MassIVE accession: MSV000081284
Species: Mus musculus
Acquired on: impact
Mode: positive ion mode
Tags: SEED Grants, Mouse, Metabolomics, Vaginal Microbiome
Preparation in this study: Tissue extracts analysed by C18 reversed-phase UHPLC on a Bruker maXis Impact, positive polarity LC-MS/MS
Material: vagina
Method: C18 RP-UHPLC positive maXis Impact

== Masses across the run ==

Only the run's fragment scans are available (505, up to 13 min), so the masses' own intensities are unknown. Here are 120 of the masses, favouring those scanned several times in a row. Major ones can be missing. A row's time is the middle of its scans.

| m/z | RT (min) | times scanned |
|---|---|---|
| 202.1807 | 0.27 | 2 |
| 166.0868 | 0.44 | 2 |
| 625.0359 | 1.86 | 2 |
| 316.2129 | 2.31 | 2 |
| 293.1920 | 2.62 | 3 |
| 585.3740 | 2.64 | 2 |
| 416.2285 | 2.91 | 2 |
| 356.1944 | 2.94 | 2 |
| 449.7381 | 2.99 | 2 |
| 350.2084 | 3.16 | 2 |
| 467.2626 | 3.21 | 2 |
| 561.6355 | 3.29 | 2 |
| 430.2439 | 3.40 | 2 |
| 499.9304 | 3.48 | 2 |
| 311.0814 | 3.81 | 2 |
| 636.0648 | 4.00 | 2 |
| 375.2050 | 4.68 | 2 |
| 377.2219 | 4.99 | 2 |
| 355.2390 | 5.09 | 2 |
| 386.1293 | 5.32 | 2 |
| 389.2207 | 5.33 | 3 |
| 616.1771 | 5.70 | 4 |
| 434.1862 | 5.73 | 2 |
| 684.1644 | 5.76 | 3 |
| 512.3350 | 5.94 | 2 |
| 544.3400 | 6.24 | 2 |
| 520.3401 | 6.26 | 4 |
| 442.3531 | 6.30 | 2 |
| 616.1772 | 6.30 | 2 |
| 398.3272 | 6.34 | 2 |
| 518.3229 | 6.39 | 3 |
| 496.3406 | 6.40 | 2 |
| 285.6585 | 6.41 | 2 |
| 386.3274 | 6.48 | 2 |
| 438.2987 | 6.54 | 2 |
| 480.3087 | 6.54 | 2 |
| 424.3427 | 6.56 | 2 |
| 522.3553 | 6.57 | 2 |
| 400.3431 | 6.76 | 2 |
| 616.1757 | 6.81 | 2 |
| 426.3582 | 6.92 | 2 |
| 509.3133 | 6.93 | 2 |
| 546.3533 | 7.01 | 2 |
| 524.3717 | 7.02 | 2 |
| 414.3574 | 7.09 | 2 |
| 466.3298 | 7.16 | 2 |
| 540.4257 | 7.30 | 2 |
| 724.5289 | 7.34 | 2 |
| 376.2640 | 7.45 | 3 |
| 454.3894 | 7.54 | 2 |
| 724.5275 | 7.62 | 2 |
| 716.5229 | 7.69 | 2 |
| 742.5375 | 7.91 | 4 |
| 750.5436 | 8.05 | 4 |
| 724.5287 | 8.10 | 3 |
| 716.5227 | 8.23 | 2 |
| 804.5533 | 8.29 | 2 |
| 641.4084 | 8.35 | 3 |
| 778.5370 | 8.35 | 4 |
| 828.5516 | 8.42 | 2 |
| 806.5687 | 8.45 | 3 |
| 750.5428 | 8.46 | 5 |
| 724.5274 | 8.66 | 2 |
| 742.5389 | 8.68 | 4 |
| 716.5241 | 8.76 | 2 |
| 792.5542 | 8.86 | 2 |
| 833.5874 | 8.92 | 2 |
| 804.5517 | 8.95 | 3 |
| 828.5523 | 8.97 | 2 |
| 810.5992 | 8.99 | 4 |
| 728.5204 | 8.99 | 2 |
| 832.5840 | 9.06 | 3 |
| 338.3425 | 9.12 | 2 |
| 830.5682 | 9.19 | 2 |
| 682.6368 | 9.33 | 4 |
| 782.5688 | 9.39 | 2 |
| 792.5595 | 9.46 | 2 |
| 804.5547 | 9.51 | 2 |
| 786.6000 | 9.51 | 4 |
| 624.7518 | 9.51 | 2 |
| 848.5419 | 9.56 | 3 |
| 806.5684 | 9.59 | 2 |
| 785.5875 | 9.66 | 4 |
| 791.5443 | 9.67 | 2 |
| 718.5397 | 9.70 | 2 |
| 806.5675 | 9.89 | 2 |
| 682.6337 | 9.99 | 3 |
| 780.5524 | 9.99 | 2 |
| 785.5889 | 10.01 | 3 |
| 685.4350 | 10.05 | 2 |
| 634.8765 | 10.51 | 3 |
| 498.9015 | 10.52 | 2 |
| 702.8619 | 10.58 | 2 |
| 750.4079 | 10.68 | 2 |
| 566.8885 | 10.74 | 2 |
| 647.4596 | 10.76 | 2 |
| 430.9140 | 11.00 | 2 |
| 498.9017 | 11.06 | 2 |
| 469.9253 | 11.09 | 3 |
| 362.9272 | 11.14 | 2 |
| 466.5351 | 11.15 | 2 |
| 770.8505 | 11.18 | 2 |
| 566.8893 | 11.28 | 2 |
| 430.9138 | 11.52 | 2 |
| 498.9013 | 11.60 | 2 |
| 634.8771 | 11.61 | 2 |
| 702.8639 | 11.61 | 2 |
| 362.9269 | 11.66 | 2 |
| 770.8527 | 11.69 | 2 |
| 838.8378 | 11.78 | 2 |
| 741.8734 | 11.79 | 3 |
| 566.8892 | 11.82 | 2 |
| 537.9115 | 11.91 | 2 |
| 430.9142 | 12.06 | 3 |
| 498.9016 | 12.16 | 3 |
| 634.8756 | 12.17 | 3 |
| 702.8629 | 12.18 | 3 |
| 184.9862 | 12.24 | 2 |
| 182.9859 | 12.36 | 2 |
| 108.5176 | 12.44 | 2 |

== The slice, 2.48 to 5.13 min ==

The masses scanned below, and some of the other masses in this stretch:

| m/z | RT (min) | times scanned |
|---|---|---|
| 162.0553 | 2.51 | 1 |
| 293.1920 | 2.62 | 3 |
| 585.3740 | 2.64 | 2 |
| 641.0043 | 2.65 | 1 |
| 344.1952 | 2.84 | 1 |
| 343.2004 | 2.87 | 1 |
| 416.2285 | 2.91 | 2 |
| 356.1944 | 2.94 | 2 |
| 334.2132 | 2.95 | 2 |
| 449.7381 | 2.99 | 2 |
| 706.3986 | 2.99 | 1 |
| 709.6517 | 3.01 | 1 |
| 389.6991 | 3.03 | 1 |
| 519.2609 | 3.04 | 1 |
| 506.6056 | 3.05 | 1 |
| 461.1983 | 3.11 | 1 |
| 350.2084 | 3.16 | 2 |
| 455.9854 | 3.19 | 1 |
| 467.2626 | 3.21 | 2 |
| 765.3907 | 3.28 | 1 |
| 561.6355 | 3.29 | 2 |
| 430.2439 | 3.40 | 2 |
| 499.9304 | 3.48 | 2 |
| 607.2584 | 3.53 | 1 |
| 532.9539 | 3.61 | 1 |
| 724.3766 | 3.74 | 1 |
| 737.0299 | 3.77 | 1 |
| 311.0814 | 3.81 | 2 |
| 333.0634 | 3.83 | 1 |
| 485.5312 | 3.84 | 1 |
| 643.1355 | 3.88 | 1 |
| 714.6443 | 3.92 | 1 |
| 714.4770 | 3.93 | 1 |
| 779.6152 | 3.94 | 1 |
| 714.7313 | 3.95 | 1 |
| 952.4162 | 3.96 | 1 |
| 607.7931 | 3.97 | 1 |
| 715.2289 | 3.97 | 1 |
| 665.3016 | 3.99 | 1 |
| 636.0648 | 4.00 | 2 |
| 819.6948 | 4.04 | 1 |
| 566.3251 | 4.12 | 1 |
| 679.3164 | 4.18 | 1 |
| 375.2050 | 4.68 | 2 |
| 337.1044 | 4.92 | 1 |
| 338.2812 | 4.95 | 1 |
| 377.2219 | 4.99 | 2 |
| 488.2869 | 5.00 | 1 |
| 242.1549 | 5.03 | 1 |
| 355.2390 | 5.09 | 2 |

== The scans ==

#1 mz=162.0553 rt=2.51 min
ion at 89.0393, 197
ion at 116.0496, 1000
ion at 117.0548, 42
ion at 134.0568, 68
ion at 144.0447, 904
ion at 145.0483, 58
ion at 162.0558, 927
Ion C9H8NO2+, likely [M+H]+ of C9H7NO2; structure open.
Possible structures for C9H7NO2 [M+H]+ (probability):
- 2,4-Quinolinediol, Oc1cc(O)c2ccccc2n1: 21%
- 2,8-Quinolinediol, O=c1ccc2cccc(O)c2[nH]1: 6%
- quinoline-2,6-diol, Oc1ccc2nc(O)ccc2c1: 4%
- 7-hydroxy-1H-quinolin-2-one, O=c1ccc2ccc(O)cc2[nH]1: 4%
- none of these: 65%
Peak assignments:
- 89.0393 C7H5+ (C2H3NO2 lost)
- 116.0496 C8H6N+ (CH2O2 lost)
- 144.0447 C9H6NO+ (H2O lost)
- 162.0558 precursor

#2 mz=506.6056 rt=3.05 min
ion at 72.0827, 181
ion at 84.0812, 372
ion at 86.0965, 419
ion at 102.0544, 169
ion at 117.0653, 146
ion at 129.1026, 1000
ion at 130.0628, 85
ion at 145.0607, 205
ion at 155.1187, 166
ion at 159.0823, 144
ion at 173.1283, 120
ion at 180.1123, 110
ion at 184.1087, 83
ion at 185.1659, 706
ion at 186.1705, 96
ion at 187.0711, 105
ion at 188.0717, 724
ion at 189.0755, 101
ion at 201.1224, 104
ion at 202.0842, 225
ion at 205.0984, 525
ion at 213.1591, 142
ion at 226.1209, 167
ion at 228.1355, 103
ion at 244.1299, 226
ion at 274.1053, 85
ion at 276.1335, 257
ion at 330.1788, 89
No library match. No formula scored well. Small ions: 155.1187 C8H15N2O+, 145.0607 C5H9N2O3+, 86.0965 C5H12N+, 84.0812 C5H10N+. Commonly read as 86.0965 (leucine or isoleucine immonium), 84.0812 (lysine or pipecolate immonium), though other structures fit.

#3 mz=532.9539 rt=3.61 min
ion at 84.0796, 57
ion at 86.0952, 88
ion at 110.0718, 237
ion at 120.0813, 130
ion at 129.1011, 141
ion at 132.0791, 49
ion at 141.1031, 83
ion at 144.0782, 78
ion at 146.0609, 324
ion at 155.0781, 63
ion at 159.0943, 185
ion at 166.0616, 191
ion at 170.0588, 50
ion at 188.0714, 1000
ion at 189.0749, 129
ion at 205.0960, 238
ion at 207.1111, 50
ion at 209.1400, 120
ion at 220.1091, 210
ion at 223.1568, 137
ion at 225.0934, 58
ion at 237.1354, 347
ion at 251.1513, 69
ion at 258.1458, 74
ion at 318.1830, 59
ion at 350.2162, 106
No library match. No formula scored well. Small ions: 141.1031 C7H13N2O+, 120.0813 C8H10N+.

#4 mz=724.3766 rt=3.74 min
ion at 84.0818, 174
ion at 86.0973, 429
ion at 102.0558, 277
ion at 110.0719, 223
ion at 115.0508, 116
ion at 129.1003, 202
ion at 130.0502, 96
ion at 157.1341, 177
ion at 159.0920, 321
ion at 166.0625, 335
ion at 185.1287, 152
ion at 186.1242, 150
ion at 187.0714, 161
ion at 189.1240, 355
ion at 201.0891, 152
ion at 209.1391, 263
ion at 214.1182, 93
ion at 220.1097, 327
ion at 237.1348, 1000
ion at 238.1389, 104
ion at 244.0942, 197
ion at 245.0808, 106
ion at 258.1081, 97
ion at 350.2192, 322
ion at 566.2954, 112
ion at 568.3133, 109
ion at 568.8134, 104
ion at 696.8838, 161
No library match. No formula scored well. Small ions: 159.0920 C10H11N2+, 130.0502 C5H8NO3+, 115.0508 C4H7N2O2+, 102.0558 C4H8NO2+, 86.0973 C5H12N+, 84.0818 C5H10N+. Commonly read as 159.0920 (tryptophan immonium), 86.0973 (leucine or isoleucine immonium), 84.0818 (lysine or pipecolate immonium), though other structures fit.

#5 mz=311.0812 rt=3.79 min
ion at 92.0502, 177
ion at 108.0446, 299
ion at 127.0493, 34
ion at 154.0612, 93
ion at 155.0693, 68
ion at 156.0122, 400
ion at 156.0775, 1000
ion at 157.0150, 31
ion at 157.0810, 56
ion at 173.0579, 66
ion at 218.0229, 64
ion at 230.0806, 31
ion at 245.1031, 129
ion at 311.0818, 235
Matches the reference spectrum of Sulfadimethoxine. Formula C12H14N4O4S, ion [M+H]+, structure COc1cc(NS(=O)(=O)c2ccc(N)cc2)nc(OC)n1. The spectrum does not separate it from Sulfadoxine (COc1ncnc(NS(=O)(=O)c2ccc(N)cc2)c1OC).
Peak assignments:
- 92.0502 C6H6N+
- 108.0446 C6H6NO+
- 154.0612 C6H8N3O2+
- 156.0122 C6H6NO2S+
- 156.0775 C6H10N3O2+
- 218.0229 C6H8N3O4S+ (C6H7N lost)
- 245.1031 C12H13N4O2+ (H2O2S lost)
- 311.0818 precursor

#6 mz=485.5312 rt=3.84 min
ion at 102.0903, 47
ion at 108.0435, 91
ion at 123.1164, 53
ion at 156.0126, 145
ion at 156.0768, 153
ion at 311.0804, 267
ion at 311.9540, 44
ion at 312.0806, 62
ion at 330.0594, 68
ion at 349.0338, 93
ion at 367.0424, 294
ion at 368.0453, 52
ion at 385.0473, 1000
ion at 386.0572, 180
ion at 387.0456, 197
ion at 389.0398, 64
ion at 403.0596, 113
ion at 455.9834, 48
Reads as inorganic or metal-containing ion. This scan alone may not settle the call.

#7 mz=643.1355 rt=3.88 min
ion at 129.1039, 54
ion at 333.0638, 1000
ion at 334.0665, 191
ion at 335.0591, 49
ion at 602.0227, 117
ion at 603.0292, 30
Comes out with scan 5, and together they fit one molecule, C12H14N4O4S, as [M+H]+ there and [2M+Na]+ here. So this ion is probably C24H28N8NaO8S2+.

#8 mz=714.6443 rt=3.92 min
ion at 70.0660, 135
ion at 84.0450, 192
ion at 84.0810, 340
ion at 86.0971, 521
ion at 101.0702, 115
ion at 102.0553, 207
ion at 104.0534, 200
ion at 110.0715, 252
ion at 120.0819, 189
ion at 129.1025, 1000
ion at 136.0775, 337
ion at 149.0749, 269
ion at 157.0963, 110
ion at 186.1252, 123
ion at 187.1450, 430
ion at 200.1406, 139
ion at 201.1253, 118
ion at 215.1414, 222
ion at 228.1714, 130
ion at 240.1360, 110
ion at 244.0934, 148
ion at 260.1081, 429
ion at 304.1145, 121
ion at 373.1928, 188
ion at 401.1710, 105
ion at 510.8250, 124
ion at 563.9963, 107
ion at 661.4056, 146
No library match. No formula scored well. Small ions: 120.0819 C8H10N+, 110.0715 C5H8N3+, 102.0553 C4H8NO2+, 86.0971 C5H12N+, 84.0810 C5H10N+, 84.0450 C4H6NO+, 70.0660 C4H8N+. Commonly read as 120.0819 (phenylalanine immonium), 110.0715 (histidine immonium), 86.0971 (leucine or isoleucine immonium), though other structures fit.

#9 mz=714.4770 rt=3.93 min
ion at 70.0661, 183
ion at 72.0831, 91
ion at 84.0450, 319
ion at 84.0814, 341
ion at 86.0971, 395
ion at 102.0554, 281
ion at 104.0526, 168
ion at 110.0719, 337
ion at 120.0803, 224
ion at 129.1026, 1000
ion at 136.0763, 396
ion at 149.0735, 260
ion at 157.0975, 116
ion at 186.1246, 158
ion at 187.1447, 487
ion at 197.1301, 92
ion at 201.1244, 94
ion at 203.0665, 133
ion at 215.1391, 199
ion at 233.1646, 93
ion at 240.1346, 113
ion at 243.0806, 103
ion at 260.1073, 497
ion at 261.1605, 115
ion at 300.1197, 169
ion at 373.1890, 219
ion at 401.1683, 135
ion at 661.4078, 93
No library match. No formula scored well. Small ions: 136.0763 C8H10NO+, 102.0554 C4H8NO2+, 86.0971 C5H12N+, 84.0814 C5H10N+, 84.0450 C4H6NO+, 70.0661 C4H8N+. Commonly read as 136.0763 (tyrosine immonium), 86.0971 (leucine or isoleucine immonium), 84.0814 (lysine or pipecolate immonium), though other structures fit.

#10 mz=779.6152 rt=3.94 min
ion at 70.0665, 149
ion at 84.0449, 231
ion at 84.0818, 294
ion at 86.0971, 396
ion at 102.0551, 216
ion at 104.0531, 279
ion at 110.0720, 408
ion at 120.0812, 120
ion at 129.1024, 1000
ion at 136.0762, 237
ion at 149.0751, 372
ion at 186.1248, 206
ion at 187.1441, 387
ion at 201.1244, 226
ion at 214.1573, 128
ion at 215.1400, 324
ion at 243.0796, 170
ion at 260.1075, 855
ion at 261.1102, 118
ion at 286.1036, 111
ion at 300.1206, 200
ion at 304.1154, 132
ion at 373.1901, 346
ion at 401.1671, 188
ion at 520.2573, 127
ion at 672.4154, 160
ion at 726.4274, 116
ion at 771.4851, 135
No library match. No formula scored well. Small ions: 120.0812 C8H10N+, 102.0551 C4H8NO2+, 86.0971 C5H12N+, 84.0818 C5H10N+, 84.0449 C4H6NO+. Commonly read as 86.0971 (leucine or isoleucine immonium), 84.0818 (lysine or pipecolate immonium), 84.0449 (glutamate or glutamine fragment), though other structures fit.

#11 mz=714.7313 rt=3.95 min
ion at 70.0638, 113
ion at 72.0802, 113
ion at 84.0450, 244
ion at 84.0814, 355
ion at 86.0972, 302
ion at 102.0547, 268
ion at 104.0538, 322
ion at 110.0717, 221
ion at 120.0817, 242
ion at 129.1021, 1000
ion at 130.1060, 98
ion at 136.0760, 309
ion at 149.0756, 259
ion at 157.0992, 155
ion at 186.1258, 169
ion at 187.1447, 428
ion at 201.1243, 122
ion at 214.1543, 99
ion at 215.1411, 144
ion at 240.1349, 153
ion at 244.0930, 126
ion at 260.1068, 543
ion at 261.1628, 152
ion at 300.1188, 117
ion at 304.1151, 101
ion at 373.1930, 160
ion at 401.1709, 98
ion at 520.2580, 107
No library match. No formula scored well. Small ions: 120.0817 C8H10N+, 110.0717 C5H8N3+, 102.0547 C4H8NO2+, 86.0972 C5H12N+, 84.0814 C5H10N+, 84.0450 C4H6NO+, 72.0802 C4H10N+. Commonly read as 120.0817 (phenylalanine immonium), 110.0717 (histidine immonium), 86.0972 (leucine or isoleucine immonium), though other structures fit.

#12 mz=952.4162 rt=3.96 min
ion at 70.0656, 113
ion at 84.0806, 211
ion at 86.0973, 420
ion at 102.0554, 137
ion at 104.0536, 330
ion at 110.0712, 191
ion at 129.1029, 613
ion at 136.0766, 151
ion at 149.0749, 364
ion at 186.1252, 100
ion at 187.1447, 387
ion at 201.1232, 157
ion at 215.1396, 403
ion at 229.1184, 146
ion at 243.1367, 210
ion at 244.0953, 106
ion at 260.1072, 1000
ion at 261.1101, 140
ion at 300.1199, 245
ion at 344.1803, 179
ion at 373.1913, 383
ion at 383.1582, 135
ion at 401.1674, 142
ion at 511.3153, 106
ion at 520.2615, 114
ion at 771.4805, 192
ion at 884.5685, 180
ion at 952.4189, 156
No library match. No formula scored well. Small ions: 136.0766 C8H10NO+, 129.1029 C6H13N2O+, 110.0712 C5H8N3+, 102.0554 C4H8NO2+, 86.0973 C5H12N+, 84.0806 C5H10N+, 70.0656 C4H8N+. Commonly read as 136.0766 (tyrosine immonium), 110.0712 (histidine immonium), 86.0973 (leucine or isoleucine immonium), though other structures fit.

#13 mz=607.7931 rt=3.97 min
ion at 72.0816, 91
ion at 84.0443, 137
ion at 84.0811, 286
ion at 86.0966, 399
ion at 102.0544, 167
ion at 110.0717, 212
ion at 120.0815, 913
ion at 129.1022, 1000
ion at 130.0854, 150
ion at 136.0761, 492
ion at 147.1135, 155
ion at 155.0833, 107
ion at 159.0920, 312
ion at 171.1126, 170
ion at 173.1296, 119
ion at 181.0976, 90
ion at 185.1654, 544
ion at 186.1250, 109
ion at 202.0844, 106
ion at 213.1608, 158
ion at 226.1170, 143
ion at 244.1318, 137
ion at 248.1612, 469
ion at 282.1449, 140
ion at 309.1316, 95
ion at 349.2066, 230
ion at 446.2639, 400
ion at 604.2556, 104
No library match. No formula scored well. Small ions: 159.0920 C10H11N2+, 147.1135 C6H15N2O2+, 120.0815 C8H10N+, 110.0717 C5H8N3+, 86.0966 C5H12N+, 84.0811 C5H10N+, 84.0443 C4H6NO+, 72.0816 C4H10N+. Commonly read as 159.0920 (tryptophan immonium), 120.0815 (phenylalanine immonium), 110.0717 (histidine immonium), though other structures fit.

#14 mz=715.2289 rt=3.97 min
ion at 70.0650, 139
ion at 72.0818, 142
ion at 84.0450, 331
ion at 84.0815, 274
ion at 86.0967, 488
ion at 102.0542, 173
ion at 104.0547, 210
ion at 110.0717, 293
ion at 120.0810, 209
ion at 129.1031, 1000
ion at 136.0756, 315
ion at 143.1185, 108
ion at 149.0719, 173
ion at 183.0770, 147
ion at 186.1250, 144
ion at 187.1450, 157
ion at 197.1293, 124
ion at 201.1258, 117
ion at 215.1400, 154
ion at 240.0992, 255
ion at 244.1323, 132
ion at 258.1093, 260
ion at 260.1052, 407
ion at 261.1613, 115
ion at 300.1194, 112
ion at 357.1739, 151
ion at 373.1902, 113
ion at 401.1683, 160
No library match. No formula scored well. Small ions: 129.1031 C6H13N2O+, 120.0810 C8H10N+, 110.0717 C5H8N3+, 86.0967 C5H12N+, 84.0815 C5H10N+, 84.0450 C4H6NO+, 72.0818 C4H10N+, 70.0650 C4H8N+. Commonly read as 120.0810 (phenylalanine immonium), 110.0717 (histidine immonium), 86.0967 (leucine or isoleucine immonium), though other structures fit.

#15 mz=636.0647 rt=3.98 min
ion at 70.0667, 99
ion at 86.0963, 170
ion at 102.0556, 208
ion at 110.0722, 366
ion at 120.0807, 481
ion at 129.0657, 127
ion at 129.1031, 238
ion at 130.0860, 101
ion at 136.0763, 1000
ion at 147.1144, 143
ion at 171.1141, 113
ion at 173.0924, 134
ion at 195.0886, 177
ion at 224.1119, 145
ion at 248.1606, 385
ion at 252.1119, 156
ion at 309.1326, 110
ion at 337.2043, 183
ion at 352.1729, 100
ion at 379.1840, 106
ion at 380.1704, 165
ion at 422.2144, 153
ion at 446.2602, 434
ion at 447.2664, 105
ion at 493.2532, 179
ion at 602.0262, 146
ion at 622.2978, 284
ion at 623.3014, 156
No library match. No formula scored well. Small ions: 173.0924 C7H13N2O3+, 136.0763 C8H10NO+, 129.1031 C6H13N2O+, 129.0657 C5H9N2O2+, 120.0807 C8H10N+, 102.0556 C4H8NO2+, 86.0963 C5H12N+. Commonly read as 136.0763 (tyrosine immonium), 120.0807 (phenylalanine immonium), 86.0963 (leucine or isoleucine immonium), though other structures fit.

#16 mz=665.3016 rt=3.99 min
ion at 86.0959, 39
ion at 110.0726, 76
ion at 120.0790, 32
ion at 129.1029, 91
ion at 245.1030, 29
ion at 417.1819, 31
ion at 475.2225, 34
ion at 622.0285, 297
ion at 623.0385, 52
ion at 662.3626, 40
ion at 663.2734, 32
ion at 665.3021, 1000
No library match. No formula scored well. Small ions: 129.1029 C6H13N2O+, 86.0959 C5H12N+.

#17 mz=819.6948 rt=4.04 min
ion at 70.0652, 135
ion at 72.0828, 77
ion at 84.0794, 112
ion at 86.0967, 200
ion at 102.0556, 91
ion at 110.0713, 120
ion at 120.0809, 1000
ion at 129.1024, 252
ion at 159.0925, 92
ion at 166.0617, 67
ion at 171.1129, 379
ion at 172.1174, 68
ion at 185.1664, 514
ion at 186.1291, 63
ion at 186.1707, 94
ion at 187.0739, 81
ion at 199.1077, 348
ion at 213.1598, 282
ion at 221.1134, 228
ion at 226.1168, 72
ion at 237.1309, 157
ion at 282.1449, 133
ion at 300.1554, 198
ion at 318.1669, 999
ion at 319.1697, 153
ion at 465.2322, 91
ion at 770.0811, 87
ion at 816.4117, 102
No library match. No formula scored well. Small ions: 159.0925 C10H11N2+, 120.0809 C8H10N+, 110.0713 C5H8N3+, 102.0556 C4H8NO2+, 86.0967 C5H12N+, 70.0652 C4H8N+. Commonly read as 120.0809 (phenylalanine immonium), 86.0967 (leucine or isoleucine immonium), though other structures fit.

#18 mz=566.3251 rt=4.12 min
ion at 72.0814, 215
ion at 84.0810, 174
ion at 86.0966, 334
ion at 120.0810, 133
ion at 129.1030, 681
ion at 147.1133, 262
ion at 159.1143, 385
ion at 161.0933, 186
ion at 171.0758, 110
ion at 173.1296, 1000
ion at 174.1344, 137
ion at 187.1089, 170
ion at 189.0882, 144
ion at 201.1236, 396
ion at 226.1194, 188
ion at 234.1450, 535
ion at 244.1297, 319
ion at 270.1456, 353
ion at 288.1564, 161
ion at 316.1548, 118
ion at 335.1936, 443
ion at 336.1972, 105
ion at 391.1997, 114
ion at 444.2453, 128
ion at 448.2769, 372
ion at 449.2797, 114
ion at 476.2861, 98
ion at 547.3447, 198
Ion formula probably C28H50NNaO7P+. This spectrum alone may not be enough to confirm it.

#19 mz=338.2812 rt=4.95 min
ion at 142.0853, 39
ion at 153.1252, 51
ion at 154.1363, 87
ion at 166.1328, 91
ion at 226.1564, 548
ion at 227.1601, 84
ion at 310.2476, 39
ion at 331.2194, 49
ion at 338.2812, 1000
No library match. Formula candidates: C19H36N3O2+ 0.18.

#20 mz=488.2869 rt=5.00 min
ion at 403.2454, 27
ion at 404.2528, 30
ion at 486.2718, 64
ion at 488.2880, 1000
Ion formula probably C28H39N3NaO3+. This scan alone may not settle the call.

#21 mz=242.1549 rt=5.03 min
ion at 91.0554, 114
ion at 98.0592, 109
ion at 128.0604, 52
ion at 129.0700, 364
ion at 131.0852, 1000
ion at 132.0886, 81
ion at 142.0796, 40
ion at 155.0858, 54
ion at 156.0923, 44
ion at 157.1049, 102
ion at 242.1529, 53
Ion formula C16H20NO+; adduct and structure open.
Peak assignments:
- 91.0554 C7H7+
- 129.0700 C10H9+
- 131.0852 C10H11+
- 155.0858 C12H11+ (C4H9NO lost)
- 242.1529 precursor

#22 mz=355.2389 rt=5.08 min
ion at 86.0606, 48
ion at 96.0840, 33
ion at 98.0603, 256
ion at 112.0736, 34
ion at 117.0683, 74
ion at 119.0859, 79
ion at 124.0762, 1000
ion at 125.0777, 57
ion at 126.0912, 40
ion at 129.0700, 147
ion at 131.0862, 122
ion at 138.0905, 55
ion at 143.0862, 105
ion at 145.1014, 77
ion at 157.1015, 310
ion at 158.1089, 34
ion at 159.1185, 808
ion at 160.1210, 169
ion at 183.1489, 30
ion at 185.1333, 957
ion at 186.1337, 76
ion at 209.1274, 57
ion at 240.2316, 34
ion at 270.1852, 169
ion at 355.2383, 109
Ion formula probably C22H31N2O2+.
Peak assignments:
- 86.0606 C4H8NO+
- 98.0603 C5H8NO+
- 119.0859 C9H11+
- 124.0762 C7H10NO+
- 129.0700 C10H9+
- 131.0862 C10H11+
- 143.0862 C11H11+
- 145.1014 C11H13+
- 157.1015 C12H13+
- 159.1185 C12H15+
- 185.1333 C14H17+
- 270.1852 C18H24NO+ (C4H7NO lost)
- 355.2383 precursor

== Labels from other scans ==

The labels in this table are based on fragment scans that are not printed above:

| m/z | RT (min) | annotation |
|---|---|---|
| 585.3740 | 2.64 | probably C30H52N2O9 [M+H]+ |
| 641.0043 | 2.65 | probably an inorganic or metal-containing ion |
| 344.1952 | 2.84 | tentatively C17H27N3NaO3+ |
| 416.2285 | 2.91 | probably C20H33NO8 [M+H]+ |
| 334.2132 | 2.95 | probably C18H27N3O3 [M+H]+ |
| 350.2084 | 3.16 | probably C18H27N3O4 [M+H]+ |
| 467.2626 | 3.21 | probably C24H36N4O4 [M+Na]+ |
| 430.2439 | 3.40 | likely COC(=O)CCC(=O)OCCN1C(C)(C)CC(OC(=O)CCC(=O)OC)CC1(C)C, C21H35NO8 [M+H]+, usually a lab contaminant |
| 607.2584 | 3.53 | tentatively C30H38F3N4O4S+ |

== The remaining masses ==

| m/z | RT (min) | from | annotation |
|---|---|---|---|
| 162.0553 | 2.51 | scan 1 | probably C9H7NO2 [M+H]+ |
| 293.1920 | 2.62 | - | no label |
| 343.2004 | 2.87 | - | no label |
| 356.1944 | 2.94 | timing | probably [M+Na]+ of the molecule that gives 334.2132 (C18H27N3O3) |
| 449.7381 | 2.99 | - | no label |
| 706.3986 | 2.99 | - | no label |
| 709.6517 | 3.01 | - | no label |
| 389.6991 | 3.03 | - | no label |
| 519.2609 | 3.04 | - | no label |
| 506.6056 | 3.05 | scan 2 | no label |
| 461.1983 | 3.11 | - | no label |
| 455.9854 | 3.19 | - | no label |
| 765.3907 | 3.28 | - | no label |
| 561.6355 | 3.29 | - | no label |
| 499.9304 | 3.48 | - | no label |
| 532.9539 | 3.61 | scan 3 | no label |
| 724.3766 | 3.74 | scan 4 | no label |
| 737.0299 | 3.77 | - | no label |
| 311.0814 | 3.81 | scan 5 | putatively Sulfadimethoxine or an isomer, C12H14N4O4S [M+H]+, often an added standard |
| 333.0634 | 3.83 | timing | probably [M+Na]+ of the molecule that gives 311.0814 (putatively Sulfadimethoxine or an isomer), often an added standard |
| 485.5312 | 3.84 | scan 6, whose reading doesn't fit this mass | no label |
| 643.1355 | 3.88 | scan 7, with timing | probably [2M+Na]+ of the molecule that gives 311.0814 (putatively Sulfadimethoxine or an isomer), often an added standard |
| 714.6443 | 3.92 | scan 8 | no label |
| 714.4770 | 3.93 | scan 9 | no label |
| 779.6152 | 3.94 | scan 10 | no label |
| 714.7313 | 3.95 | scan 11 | no label |
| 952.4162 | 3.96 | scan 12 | no label |
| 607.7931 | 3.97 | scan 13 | no label |
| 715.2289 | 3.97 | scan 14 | no label |
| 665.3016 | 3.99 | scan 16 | no label |
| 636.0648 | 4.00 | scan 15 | no label |
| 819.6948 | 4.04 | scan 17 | no label |
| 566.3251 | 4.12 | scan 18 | tentatively C28H50NNaO7P+ |
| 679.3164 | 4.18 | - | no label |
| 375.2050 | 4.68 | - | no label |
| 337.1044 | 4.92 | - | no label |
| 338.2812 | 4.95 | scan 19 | no label |
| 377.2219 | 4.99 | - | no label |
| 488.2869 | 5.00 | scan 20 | tentatively C28H39N3NaO3+ |
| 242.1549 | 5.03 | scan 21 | C16H20NO+ |
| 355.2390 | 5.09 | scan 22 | tentatively C22H31N2O2+ |

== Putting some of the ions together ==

- At 2.95 min, 2 masses probably come from one molecule, C18H27N3O3: 334.2132 [M+H]+ and 356.1944 [M+Na]+.
- At 3.81 min, 3 masses probably come from one molecule, putatively Sulfadimethoxine or an isomer (C12H14N4O4S), often an added standard: 311.0814 [M+H]+, 333.0634 [M+Na]+ and 643.1355 [2M+Na]+.